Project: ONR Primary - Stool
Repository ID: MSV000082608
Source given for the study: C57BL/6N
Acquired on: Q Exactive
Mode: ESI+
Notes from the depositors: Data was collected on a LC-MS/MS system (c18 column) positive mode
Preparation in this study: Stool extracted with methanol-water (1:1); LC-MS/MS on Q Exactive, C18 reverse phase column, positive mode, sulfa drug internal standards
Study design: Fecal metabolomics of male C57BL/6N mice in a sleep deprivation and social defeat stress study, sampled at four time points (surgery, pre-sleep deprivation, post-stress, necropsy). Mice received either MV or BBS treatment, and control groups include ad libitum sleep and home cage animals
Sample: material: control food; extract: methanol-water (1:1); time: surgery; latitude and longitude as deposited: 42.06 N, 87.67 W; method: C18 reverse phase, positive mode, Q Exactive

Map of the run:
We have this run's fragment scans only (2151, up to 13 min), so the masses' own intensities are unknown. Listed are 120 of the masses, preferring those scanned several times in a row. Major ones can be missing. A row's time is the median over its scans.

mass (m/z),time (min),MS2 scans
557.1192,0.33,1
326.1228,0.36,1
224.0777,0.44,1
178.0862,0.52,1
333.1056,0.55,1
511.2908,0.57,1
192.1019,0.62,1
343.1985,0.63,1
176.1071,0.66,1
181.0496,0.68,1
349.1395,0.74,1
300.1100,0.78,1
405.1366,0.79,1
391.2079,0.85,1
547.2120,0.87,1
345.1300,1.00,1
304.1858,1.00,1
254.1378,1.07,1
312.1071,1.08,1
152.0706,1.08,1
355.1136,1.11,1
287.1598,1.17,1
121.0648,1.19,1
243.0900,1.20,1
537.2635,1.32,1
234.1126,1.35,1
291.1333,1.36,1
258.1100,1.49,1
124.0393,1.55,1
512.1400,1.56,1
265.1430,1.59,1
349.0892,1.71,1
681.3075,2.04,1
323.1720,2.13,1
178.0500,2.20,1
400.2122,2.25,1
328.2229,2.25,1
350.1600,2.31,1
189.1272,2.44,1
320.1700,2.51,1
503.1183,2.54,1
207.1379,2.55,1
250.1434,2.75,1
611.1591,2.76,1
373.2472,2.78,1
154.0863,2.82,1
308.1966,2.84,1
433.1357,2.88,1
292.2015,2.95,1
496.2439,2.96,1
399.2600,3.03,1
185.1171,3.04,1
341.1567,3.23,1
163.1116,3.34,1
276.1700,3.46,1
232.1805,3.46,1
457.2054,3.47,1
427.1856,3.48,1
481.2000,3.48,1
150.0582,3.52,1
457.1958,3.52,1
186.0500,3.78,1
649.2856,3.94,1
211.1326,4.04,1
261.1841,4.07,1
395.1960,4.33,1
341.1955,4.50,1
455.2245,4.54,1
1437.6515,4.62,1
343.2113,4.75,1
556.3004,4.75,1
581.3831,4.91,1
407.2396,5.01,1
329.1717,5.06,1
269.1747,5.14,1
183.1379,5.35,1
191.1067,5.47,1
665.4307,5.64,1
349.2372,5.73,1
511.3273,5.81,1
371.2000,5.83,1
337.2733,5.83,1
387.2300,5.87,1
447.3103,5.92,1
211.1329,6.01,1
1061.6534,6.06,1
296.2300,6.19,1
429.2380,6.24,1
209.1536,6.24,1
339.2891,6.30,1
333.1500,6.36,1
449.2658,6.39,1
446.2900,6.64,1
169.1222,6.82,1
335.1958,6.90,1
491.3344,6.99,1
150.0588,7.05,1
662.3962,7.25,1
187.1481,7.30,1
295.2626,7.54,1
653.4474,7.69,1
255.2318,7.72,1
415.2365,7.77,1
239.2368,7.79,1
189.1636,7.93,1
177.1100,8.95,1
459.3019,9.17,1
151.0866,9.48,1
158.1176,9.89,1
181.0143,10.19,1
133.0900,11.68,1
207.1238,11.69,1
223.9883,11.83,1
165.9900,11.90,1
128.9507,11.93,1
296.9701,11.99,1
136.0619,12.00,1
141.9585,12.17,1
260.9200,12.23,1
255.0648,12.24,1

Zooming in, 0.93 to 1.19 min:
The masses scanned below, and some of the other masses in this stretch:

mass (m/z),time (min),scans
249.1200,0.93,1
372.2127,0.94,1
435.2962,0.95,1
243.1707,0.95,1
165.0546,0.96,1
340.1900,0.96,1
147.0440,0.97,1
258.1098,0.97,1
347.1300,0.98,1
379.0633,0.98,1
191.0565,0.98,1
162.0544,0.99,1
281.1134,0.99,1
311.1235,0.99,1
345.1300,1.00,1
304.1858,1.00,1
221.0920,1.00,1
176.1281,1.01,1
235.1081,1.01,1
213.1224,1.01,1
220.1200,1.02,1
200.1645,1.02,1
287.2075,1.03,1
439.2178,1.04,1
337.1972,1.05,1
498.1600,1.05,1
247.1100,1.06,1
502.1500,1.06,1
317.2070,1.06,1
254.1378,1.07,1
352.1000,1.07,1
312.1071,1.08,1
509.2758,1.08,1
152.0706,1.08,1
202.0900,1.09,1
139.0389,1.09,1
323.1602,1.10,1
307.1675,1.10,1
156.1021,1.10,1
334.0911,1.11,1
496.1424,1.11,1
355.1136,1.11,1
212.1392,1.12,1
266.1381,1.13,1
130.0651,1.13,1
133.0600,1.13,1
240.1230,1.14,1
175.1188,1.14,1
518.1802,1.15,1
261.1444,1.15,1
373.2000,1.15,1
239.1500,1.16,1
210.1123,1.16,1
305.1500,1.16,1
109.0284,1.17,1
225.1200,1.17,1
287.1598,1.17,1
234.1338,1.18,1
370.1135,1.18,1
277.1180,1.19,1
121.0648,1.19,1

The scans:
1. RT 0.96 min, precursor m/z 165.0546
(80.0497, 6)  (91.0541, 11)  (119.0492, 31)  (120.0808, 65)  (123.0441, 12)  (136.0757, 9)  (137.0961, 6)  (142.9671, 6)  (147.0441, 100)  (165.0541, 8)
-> Losses from the precursor: H2O to 147.0441, C2H2O to 123.0441, CH2O2 to 119.0492, C2H2O3 to 91.0541. Fragments with one fitting formula: 123.0441 C7H7O2+, 91.0541 C7H7+. No confident formula. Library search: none.

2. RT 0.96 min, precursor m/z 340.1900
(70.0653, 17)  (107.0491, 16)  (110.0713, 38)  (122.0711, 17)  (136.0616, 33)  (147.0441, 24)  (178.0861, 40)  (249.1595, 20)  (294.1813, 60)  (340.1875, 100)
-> Fragments with one fitting formula: 136.0616 C5H6N5+, 122.0711 C6H8N3+, 110.0713 C5H8N3+, 107.0491 C7H7O+, 70.0653 C4H8N+. No confident formula. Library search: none.

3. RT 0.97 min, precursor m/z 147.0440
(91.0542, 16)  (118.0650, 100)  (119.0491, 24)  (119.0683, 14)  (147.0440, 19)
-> Ion formula probably C9H7O2+. Much of the strong signal is not assigned to this ion.

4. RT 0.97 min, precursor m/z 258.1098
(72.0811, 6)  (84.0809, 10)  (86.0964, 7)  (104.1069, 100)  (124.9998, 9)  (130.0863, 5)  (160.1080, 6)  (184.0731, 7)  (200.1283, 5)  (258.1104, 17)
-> [M]+ of C8H21NO6P. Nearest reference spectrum Glycero-3-phosphocholine, C(C[N+](C)(C)C)OP(=O)(O)OCC(O)CO; the fit is partial, so an isomer is as likely. Compound class: Glycerophospholipids.
Peak assignments: 258.1104 C8H21NO6P+ (precursor) | 184.0731 C5H15NO4P+ | 124.9998 C2H6O4P+ | 104.1069 C5H14NO+ | 86.0964 C5H12N+

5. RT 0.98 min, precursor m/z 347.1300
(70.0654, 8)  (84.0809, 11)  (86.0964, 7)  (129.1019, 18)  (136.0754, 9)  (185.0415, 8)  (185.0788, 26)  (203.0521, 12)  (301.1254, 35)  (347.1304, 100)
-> Losses from the precursor: CH2O2 to 301.1254. Fragments with one fitting formula: 136.0754 C8H10NO+, 129.1019 C6H13N2O+, 86.0964 C5H12N+, 84.0809 C5H10N+, 70.0654 C4H8N+. No confident formula. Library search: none.

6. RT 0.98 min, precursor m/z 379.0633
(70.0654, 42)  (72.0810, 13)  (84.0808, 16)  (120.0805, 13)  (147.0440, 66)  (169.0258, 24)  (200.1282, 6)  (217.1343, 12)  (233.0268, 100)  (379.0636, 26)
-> Fragments with one fitting formula: 120.0805 C8H10N+, 84.0808 C5H10N+, 72.0810 C4H10N+, 70.0654 C4H8N+. Ranked ion formulas (unconfirmed): C9H17N4NaO9P+, score 0.14. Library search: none.

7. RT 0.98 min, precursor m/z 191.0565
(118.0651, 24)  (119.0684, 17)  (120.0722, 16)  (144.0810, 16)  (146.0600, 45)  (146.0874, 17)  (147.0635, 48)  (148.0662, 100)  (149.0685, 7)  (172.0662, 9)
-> Fragments with one fitting formula: 118.0651 C8H8N+. No confident formula. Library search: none.

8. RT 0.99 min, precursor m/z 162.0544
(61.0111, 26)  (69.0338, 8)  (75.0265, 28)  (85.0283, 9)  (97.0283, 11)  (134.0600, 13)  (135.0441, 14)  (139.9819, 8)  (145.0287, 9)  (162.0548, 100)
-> The ion is C9H8NO2+.

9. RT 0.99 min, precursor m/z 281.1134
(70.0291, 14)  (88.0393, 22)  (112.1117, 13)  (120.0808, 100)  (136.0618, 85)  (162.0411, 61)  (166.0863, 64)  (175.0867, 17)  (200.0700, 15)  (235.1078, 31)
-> [M+H]+ of C13H16N2O5; a weak lead is Asp-Phe, NC(CC(=O)O)C(=O)NC(Cc1ccccc1)C(=O)O or something close to it. Class: Carboxylic acids and derivatives.
Peak assignments: 235.1078 C12H15N2O3+ | 200.0700 C12H10NO2+ | 175.0867 C10H11N2O+ | 166.0863 C9H12NO2+ | 120.0808 C8H10N+ | 112.1117 C7H14N+ | 88.0393 C3H6NO2+ | 70.0291 C3H4NO+

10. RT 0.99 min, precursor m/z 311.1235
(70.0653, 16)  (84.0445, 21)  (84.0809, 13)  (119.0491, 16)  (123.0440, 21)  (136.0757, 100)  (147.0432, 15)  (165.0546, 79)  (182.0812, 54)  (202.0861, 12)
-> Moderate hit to Glutamyltyrosine, NC(CCC(O)=NC(Cc1ccc(O)cc1)C(=O)O)C(=O)O; C14H18N2O6 as [M+H]+. The formula is firmer than the structure. Compound class: Organic acids and derivatives > Carboxylic acids and derivatives.
Peak assignments: 202.0861 C12H12NO2+ | 182.0812 C9H12NO3+ | 165.0546 C9H9O3+ | 147.0432 C9H7O2+ | 136.0757 C8H10NO+ | 123.0440 C7H7O2+ | 119.0491 C8H7O+ | 84.0445 C4H6NO+

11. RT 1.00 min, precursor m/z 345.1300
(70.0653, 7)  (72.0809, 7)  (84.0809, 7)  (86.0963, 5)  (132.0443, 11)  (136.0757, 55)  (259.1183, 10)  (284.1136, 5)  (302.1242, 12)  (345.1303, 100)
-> Losses from the precursor: HNCO to 302.1242. Fragments with one fitting formula: 136.0757 C8H10NO+, 86.0963 C5H12N+, 84.0809 C5H10N+, 72.0809 C4H10N+, 70.0653 C4H8N+. Ranked ion formulas (unconfirmed): C14H21N2O8+, score 0.13. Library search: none.

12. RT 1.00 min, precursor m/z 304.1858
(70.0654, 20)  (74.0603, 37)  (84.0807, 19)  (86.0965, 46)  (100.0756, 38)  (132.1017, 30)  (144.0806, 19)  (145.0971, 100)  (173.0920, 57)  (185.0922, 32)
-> Ion C13H26N3O5+, likely [M+H]+ of C13H25N3O5; structure open.
Peak assignments: 185.0922 C8H13N2O3+ | 173.0920 C7H13N2O3+ | 145.0971 C6H13N2O2+ | 144.0806 C10H10N+ | 132.1017 C6H14NO2+ | 100.0756 C5H10NO+ | 86.0965 C5H12N+ | 84.0807 C5H10N+ | 74.0603 C3H8NO+ | 70.0654 C4H8N+
Structure candidates for C13H25N3O5 [M+H]+, most likely first: 0.08 Thr-Ala-Ile, CCC(C)C(NC(=O)C(C)NC(=O)C(N)C(C)O)C(=O)O | 0.05 Thr-Ala-Leu, CC(C)CC(NC(=O)C(C)NC(=O)C(N)C(C)O)C(=O)O | 0.03 Ala-Thr-Ile, CCC(C)C(NC(=O)C(NC(=O)C(C)N)C(C)O)C(=O)O | 0.84 none of these

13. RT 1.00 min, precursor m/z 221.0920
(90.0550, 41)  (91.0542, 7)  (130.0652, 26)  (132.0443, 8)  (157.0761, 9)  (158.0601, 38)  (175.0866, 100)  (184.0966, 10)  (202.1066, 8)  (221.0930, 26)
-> Ion C11H13N2O3+, likely [M+H]+ of C11H12N2O3; structure open.
Peak assignments: 221.0930 C11H13N2O3+ (precursor) | 175.0866 C10H11N2O+ | 158.0601 C10H8NO+ | 157.0761 C10H9N2+ | 132.0443 C8H6NO+ | 130.0652 C9H8N+ | 91.0542 C7H7+ | 90.0550 C3H8NO2+
Structure candidates for C11H12N2O3 [M+H]+, most likely first: 0.52 Oxindolylalanine, NC(CC1C(=O)Nc2ccccc21)C(=O)O | 0.04 2-(3-amino-2-oxo-3,4-dihydro-1H-quinolin-4-yl)acetic acid, NC1C(=O)Nc2ccccc2C1CC(=O)O | 0.44 none of these

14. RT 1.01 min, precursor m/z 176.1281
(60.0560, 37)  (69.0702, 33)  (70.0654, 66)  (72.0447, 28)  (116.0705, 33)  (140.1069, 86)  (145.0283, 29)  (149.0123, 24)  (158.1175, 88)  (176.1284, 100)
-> Ion C8H18NO3+, likely [M+H]+ of C8H17NO3; structure open.
Peak assignments: 176.1284 C8H18NO3+ (precursor) | 158.1175 C8H16NO2+ | 140.1069 C8H14NO+ | 116.0705 C5H10NO2+ | 72.0447 C3H6NO+ | 70.0654 C4H8N+ | 69.0702 C5H9+

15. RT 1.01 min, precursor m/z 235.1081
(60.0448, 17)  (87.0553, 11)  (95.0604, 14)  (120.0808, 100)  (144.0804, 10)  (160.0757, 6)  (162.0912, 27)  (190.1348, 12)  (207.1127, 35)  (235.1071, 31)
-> [M+H]+ of C12H14N2O3; a weak lead is CYCLO(-PHE-SER), O=C1NC(Cc2ccccc2)C(=O)NC1CO or something close to it. Class: Carboxylic acids and derivatives.
Peak assignments: 235.1071 C12H15N2O3+ (precursor) | 207.1127 C11H15N2O2+ | 162.0912 C10H12NO+ | 160.0757 C10H10NO+ | 144.0804 C10H10N+ | 120.0808 C8H10N+ | 95.0604 C5H7N2+ | 87.0553 C3H7N2O+ | 60.0448 C2H6NO+

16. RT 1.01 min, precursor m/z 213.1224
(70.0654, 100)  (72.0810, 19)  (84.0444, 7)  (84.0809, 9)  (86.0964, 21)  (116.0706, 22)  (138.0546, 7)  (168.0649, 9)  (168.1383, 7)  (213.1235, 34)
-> [M+H]+ of C10H16N2O3; a weak lead is Pro-Pro, O=C(O)C1CCCN1C(=O)C1CCCN1 or something close to it. Class: Carboxylic acids and derivatives.
Peak assignments: 213.1235 C10H17N2O3+ (precursor) | 168.0649 C8H10NO3+ | 138.0546 C7H8NO2+ | 116.0706 C5H10NO2+ | 86.0964 C5H12N+ | 84.0809 C5H10N+ | 84.0444 C4H6NO+ | 72.0810 C4H10N+ | 70.0654 C4H8N+

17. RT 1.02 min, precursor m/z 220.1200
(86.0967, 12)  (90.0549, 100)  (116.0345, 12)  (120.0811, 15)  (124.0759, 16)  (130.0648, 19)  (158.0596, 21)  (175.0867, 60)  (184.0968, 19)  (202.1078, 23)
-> Ion formula probably C10H14N5O+. This spectrum alone may not be enough to confirm it.

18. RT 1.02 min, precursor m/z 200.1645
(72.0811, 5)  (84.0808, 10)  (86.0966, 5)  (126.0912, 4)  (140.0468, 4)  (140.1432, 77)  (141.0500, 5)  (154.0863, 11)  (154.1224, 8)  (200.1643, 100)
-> The ion is C11H22NO2+.
Peak assignments: 200.1643 C11H22NO2+ (precursor) | 154.1224 C9H16NO+ | 140.1432 C9H18N+ | 126.0912 C7H12NO+ | 86.0966 C5H12N+ | 84.0808 C5H10N+ | 72.0811 C4H10N+

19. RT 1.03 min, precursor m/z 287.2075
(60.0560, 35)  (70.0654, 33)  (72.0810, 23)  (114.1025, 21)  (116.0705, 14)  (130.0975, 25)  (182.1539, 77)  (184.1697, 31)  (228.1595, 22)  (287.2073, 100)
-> Ion C13H27N4O3+, likely [M+H]+ of C13H26N4O3; structure open. Class: Carboxylic acids and derivatives.
Peak assignments: 287.2073 C13H27N4O3+ (precursor) | 228.1595 C12H22NO3+ | 184.1697 C11H22NO+ | 182.1539 C11H20NO+ | 130.0975 C5H12N3O+ | 116.0705 C5H10NO2+ | 114.1025 C5H12N3+ | 72.0810 C4H10N+ | 70.0654 C4H8N+

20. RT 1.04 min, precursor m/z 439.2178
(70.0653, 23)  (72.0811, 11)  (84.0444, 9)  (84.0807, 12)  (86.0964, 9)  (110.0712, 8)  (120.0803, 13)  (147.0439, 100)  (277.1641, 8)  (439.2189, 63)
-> Fragments with one fitting formula: 120.0803 C8H10N+, 110.0712 C5H8N3+, 86.0964 C5H12N+, 84.0807 C5H10N+, 84.0444 C4H6NO+, 72.0811 C4H10N+, 70.0653 C4H8N+. Ranked ion formulas (unconfirmed): C20H31N4O7+, score 0.09. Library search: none.

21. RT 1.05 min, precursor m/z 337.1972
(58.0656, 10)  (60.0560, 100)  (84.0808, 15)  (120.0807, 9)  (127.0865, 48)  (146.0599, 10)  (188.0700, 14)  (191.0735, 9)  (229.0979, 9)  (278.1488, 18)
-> Fragments with one fitting formula: 127.0865 C6H11N2O+, 120.0807 C8H10N+, 84.0808 C5H10N+, 58.0656 C3H8N+. No confident formula. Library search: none.

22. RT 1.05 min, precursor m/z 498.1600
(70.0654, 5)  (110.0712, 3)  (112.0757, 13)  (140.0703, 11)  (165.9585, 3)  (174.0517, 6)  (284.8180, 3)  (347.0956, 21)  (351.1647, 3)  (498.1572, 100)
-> Ion formula probably C20H29NNaO12+.
Peak assignments: 498.1572 C20H29NNaO12+ (precursor) | 351.1647 C15H27O9+ | 347.0956 C12H20NaO10+ | 174.0517 C8H9NNaO2+ | 140.0703 C7H10NO2+ | 112.0757 C6H10NO+ | 70.0654 C4H8N+
Structure candidates for C20H29NO12 [M+Na]+, most likely first: 0.09 CC(=O)Nc1ccc(OC2OC(CO)C(OC3OC(CO)C(O)C(O)C3O)C(O)C2O)cc1 | 0.07 NC(=O)C(OC1OC(COC2OC(CO)C(O)C(O)C2O)C(O)C(O)C1O)c1ccccc1 | 0.03 CC(=O)Nc1ccc(OC2OC(COC3OC(CO)C(O)C(O)C3O)C(O)C(O)C2O)cc1 (in silico) | 0.81 none of these

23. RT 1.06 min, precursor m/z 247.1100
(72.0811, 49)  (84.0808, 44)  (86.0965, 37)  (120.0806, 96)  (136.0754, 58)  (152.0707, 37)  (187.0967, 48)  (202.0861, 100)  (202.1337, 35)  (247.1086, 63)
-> Fragments with one fitting formula: 86.0965 C5H12N+, 84.0808 C5H10N+, 72.0811 C4H10N+. No confident formula. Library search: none.

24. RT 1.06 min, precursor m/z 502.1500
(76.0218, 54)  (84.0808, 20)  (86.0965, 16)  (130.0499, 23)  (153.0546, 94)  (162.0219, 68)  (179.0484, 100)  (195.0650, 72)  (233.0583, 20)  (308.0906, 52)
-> Ion C20H28N3O10S+, likely [M+H]+ of C20H27N3O10S; structure open. Class: Carboxylic acids and derivatives.
Peak assignments: 195.0650 C10H11O4+ | 162.0219 C5H8NO3S+ | 153.0546 C8H9O3+ | 130.0499 C5H8NO3+ | 86.0965 C5H12N+ | 84.0808 C5H10N+ | 76.0218 C2H6NS+

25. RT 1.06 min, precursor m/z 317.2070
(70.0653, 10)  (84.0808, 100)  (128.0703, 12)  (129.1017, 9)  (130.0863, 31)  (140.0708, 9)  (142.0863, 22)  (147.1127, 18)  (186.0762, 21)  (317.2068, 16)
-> Ion C15H29N2O5+, likely [M+H]+ of C15H28N2O5; structure open. Class: Carboxylic acids and derivatives.
Peak assignments: 317.2068 C15H29N2O5+ (precursor) | 186.0762 C8H12NO4+ | 147.1127 C6H15N2O2+ | 142.0863 C7H12NO2+ | 140.0708 C7H10NO2+ | 130.0863 C6H12NO2+ | 129.1017 C6H13N2O+ | 128.0703 C6H10NO2+ | 84.0808 C5H10N+ | 70.0653 C4H8N+
Structure candidates for C15H28N2O5 [M+H]+, most likely first: 0.13 9-[[(5S)-5-amino-5-carboxypentyl]amino]-9-oxononanoic acid, NC(CCCCNC(=O)CCCCCCCC(=O)O)C(=O)O | 0.04 9-[[(1S)-5-amino-1-carboxypentyl]amino]-9-oxononanoic acid, NCCCCC(NC(=O)CCCCCCCC(=O)O)C(=O)O (in silico) | 0.83 none of these

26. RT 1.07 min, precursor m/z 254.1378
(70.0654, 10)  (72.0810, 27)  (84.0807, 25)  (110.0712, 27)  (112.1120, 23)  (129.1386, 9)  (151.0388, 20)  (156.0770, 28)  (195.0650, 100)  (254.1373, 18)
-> Ion C13H20NO4+, likely [M+H]+ of C13H19NO4; structure open. This scan alone may not settle the call.
Peak assignments: 254.1373 C13H20NO4+ (precursor) | 195.0650 C10H11O4+ | 151.0388 C8H7O3+ | 112.1120 C7H14N+ | 84.0807 C5H10N+ | 72.0810 C4H10N+ | 70.0654 C4H8N+

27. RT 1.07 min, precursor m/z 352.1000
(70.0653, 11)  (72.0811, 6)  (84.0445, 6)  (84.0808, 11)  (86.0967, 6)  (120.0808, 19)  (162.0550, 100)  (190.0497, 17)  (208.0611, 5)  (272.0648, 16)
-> Ranked ion formulas (unconfirmed): C20H18NO3S+, score 0.66; C14H19NNaO8+, score 0.30. If right, neutral C20H17NO3S, [M+H]+. If C20H18NO3S+: assigned ions: 190.0497 C10H8NO3+, 162.0550 C9H8NO2+, 120.0808 C8H10N+, 84.0808 C5H10N+, 84.0445 C4H6NO+, 72.0811 C4H10N+, 70.0653 C4H8N+. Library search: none.

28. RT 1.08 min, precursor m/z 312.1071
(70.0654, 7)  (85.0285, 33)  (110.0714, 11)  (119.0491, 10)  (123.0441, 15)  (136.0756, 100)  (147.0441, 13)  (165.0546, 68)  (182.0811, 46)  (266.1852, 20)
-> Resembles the [M+H]+ spectrum of Glutamyltyrosine (NC(CCC(O)=NC(Cc1ccc(O)cc1)C(=O)O)C(=O)O, m/z 311.1238); the precursor differs by +O -HN. Ion C14H18NO7+, neutral C14H17NO7. The formula is firmer than the structure.
Peak assignments: 182.0811 C9H12NO3+ | 165.0546 C9H9O3+ | 147.0441 C9H7O2+ | 136.0756 C8H10NO+ | 123.0441 C7H7O2+ | 119.0491 C8H7O+ | 85.0285 C4H5O2+

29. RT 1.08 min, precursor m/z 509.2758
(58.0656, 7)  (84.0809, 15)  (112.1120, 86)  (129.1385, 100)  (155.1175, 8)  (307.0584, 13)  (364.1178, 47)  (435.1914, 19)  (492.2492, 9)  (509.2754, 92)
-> Ion C28H37N4O5+, likely [M+H]+ of C28H36N4O5; structure open.
Peak assignments: 509.2754 C28H37N4O5+ (precursor) | 492.2492 C28H34N3O5+ | 435.1914 C25H27N2O5+ | 364.1178 C21H18NO5+ | 307.0584 C16H9N3O4+• | 155.1175 C8H15N2O+ | 129.1385 C7H17N2+ | 112.1120 C7H14N+ | 84.0809 C5H10N+ | 58.0656 C3H8N+

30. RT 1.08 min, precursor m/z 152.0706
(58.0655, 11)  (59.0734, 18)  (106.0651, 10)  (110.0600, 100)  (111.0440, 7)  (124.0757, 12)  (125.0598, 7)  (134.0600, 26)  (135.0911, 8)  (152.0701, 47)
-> The ion is C8H10NO2+.
Peak assignments: 152.0701 C8H10NO2+ (precursor) | 134.0600 C8H8NO+ | 125.0598 C7H9O2+ | 124.0757 C7H10NO+ | 111.0440 C6H7O2+ | 110.0600 C6H8NO+ | 106.0651 C7H8N+

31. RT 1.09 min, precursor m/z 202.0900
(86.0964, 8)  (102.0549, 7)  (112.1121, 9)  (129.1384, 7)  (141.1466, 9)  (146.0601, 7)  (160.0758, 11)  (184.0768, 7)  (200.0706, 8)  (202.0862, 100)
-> Probably not a sample metabolite as such: calcium adduct ion, CaC11H16N+.

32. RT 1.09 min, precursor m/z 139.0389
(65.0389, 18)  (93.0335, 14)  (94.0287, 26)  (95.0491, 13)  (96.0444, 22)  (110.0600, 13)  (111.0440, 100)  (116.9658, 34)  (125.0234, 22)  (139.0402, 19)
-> Ion C7H7O3+, likely [M+H]+ of C7H6O3; structure open. This scan alone may not settle the call.
Peak assignments: 139.0402 C7H7O3+ (precursor) | 125.0234 C6H5O3+ | 111.0440 C6H7O2+ | 95.0491 C6H7O+ | 93.0335 C6H5O+ | 65.0389 C5H5+
Structure candidates for C7H6O3 [M+H]+, most likely first: 0.12 3-(furan-2-yl)prop-2-enoic acid, O=C(O)C=Cc1ccco1 | 0.04 5-(2-oxopropylidene)furan-2-one, CC(=O)C=C1C=CC(=O)O1 | 0.84 none of these

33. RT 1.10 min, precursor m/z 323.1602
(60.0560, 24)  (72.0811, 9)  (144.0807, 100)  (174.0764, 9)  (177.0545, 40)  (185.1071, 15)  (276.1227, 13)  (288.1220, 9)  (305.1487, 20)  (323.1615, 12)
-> Ion C16H23N2O5+, likely [M+H]+ of C16H22N2O5; structure open.
Peak assignments: 323.1615 C16H23N2O5+ (precursor) | 305.1487 C16H21N2O4+ | 288.1220 C16H18NO4+ | 276.1227 C15H18NO4+ | 185.1071 C12H13N2+ | 177.0545 C10H9O3+ | 174.0764 C7H12NO4+ | 144.0807 C10H10N+ | 72.0811 C4H10N+

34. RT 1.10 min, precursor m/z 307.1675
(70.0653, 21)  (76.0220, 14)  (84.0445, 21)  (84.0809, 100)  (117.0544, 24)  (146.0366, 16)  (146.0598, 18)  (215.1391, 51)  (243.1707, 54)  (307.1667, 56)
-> Ranked ion formulas (unconfirmed): C13H27N2O4S+, score 0.52. If right, neutral C13H26N2O4S, [M+H]+. If C13H27N2O4S+: fragments: 243.1707 C12H23N2O3+, 215.1391 C10H19N2O3+, 146.0598 C9H8NO+, 117.0544 C5H9O3+, 84.0809 C5H10N+, 84.0445 C4H6NO+, 76.0220 C2H6NS+, 70.0653 C4H8N+. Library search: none.

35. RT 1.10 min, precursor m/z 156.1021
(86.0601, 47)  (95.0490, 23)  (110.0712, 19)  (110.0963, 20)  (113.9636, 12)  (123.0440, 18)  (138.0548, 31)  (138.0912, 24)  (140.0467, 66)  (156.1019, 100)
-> Losses from the precursor: H2O to 138.0912, CH2O2 to 110.0963. Fragments with one fitting formula: 138.0912 C8H12NO+, 110.0963 C7H12N+, 110.0712 C5H8N3+, 95.0490 C6H7O+, 86.0601 C4H8NO+. No confident formula. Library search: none.

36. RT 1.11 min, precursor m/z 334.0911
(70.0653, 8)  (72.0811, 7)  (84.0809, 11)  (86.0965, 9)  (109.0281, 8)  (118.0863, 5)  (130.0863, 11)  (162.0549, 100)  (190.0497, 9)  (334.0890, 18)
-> Fragments with one fitting formula: 130.0863 C6H12NO2+, 109.0281 C6H5O2+, 86.0965 C5H12N+, 84.0809 C5H10N+, 72.0811 C4H10N+, 70.0653 C4H8N+. Ranked ion formulas (unconfirmed): C16H16NO7+, score 0.41. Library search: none.

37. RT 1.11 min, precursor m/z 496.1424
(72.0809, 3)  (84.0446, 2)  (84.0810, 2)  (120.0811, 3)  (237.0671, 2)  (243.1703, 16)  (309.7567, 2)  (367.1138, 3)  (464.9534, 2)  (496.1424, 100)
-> Fragments with one fitting formula: 120.0811 C8H10N+, 84.0810 C5H10N+, 84.0446 C4H6NO+, 72.0809 C4H10N+. No confident formula. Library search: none.

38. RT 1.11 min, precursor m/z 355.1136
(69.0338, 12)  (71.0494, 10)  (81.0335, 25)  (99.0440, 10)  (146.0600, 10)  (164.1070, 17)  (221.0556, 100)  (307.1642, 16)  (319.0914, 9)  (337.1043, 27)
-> Ion formula probably C15H19N2O8+.
Peak assignments: 337.1043 C15H17N2O7+ | 319.0914 C15H15N2O6+ | 221.0556 C10H9N2O4+ | 164.1070 C10H14NO+ | 146.0600 C9H8NO+ | 99.0440 C5H7O2+ | 81.0335 C5H5O+ | 71.0494 C4H7O+ | 69.0338 C4H5O+

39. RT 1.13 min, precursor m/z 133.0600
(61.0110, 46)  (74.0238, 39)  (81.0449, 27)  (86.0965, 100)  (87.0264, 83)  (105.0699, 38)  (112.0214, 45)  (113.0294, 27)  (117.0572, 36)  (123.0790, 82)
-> Fragments with one fitting formula: 81.0449 C4H5N2+, 74.0238 C2H4NO2+. No confident formula. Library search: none.

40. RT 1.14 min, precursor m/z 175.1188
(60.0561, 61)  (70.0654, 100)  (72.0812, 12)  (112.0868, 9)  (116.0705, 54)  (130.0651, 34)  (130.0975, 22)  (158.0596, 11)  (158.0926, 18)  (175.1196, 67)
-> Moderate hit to Arginine, N=C(N)NCCCC(N)C(=O)O; C6H14N4O2 as [M+H]+. The formula is firmer than the structure. Class: Carboxylic acids and derivatives.
Peak assignments: 175.1196 C6H15N4O2+ (precursor) | 158.0926 C6H12N3O2+ | 130.0975 C5H12N3O+ | 116.0705 C5H10NO2+ | 112.0868 C5H10N3+ | 72.0812 C4H10N+ | 70.0654 C4H8N+

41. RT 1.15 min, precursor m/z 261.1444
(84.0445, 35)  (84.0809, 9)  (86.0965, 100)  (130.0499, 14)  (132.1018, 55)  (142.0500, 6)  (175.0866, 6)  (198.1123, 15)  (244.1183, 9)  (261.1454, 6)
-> Neutral formula C11H20N2O5 ([M+H]+); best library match gamma-Glutamylleucine, SMILES CC(C)CC(NC(=O)CCC(N)C(=O)O)C(=O)O. A positional isomer or stereoisomer could give the same spectrum. (Organic acids and derivatives / Carboxylic acids and derivatives).
Peak assignments: 261.1454 C11H21N2O5+ (precursor) | 244.1183 C11H18NO5+ | 198.1123 C10H16NO3+ | 142.0500 C6H8NO3+ | 132.1018 C6H14NO2+ | 130.0499 C5H8NO3+ | 86.0965 C5H12N+ | 84.0445 C4H6NO+

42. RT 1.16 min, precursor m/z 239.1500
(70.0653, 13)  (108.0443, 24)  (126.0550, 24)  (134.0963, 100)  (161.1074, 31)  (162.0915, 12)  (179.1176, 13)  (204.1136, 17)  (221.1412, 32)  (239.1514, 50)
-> The ion is C11H19N4O2+.
Peak assignments: 239.1514 C11H19N4O2+ (precursor) | 204.1136 C11H14N3O+ | 179.1176 C10H15N2O+ | 162.0915 C10H12NO+ | 161.1074 C10H13N2+ | 134.0963 C9H12N+ | 126.0550 C6H8NO2+ | 108.0443 C6H6NO+ | 70.0653 C4H8N+

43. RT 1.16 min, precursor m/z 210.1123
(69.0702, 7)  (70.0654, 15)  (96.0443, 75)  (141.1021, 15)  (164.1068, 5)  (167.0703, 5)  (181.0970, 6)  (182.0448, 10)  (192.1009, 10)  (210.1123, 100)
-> The ion is C11H16NO3+.
Peak assignments: 210.1123 C11H16NO3+ (precursor) | 192.1009 C11H14NO2+ | 167.0703 C9H11O3+ | 164.1068 C10H14NO+ | 96.0443 C5H6NO+ | 70.0654 C4H8N+ | 69.0702 C5H9+

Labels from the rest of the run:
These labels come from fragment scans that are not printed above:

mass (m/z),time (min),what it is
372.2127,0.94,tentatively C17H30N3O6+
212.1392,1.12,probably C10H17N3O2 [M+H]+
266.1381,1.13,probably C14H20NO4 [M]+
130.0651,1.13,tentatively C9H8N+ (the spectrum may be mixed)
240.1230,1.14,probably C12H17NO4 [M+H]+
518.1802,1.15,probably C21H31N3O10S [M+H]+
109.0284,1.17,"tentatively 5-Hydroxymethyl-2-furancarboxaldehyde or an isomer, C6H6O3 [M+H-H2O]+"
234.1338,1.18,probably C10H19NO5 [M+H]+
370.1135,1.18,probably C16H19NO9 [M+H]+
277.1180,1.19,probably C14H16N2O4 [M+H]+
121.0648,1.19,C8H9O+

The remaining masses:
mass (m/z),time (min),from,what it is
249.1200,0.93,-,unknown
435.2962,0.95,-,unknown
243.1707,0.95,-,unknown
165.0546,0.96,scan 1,unknown
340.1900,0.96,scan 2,unknown
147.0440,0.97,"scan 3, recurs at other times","tentatively C9H7O2+ (the spectrum may be mixed) (perhaps background, or a peak's tail)"
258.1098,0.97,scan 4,"tentatively Glycero-3-phosphocholine or an isomer, C8H21NO6P [M]+"
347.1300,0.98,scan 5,unknown
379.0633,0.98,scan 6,unknown
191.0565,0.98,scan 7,unknown
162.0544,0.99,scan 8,probably C9H8NO2+
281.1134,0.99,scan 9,"tentatively Asp-Phe or an isomer, C13H16N2O5 [M+H]+"
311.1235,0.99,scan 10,"tentatively Glutamyltyrosine or an isomer, C14H18N2O6 [M+H]+"
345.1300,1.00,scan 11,unknown
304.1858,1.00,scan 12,probably C13H25N3O5 [M+H]+
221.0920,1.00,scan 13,probably C11H12N2O3 [M+H]+
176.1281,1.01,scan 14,probably C8H17NO3 [M+H]+
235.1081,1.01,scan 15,"tentatively CYCLO(-PHE-SER) or an isomer, C12H14N2O3 [M+H]+"
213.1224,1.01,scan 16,"tentatively Pro-Pro or an isomer, C10H16N2O3 [M+H]+"
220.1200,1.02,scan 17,tentatively C10H14N5O+
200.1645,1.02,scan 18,C11H22NO2+
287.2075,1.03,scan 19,probably C13H26N4O3 [M+H]+
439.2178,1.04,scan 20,unknown
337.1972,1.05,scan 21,unknown
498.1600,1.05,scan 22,tentatively C20H29NNaO12+
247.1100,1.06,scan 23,unknown
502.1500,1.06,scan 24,probably C20H27N3O10S [M+H]+
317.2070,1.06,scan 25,probably C15H28N2O5 [M+H]+
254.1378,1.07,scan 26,probably C13H19NO4 [M+H]+
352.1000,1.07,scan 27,unknown
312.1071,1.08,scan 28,probably C14H17NO7 [M+H]+
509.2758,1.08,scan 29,probably C28H36N4O5 [M+H]+
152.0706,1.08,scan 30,C8H10NO2+
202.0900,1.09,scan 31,probably a calcium adduct ion
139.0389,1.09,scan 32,probably C7H6O3 [M+H]+
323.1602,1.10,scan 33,probably C16H22N2O5 [M+H]+
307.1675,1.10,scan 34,unknown
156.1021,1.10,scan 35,unknown
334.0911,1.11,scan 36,unknown
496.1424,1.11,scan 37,unknown
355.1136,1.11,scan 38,tentatively C15H19N2O8+
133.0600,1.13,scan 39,unknown
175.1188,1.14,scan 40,"tentatively Arginine or an isomer, C6H14N4O2 [M+H]+"
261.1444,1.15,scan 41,"putatively gamma-Glutamylleucine or an isomer, C11H20N2O5 [M+H]+"
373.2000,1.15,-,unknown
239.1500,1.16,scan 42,C11H19N4O2+
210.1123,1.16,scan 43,C11H16NO3+
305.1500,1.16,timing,probably [M+H-H2O]+ of the molecule that gives 323.1602 (C16H22N2O5)
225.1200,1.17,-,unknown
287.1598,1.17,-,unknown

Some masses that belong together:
- At 1.10 min, 2 masses probably come from one molecule, C16H22N2O5: 323.1602 [M+H]+ and 305.1500 [M+H-H2O]+.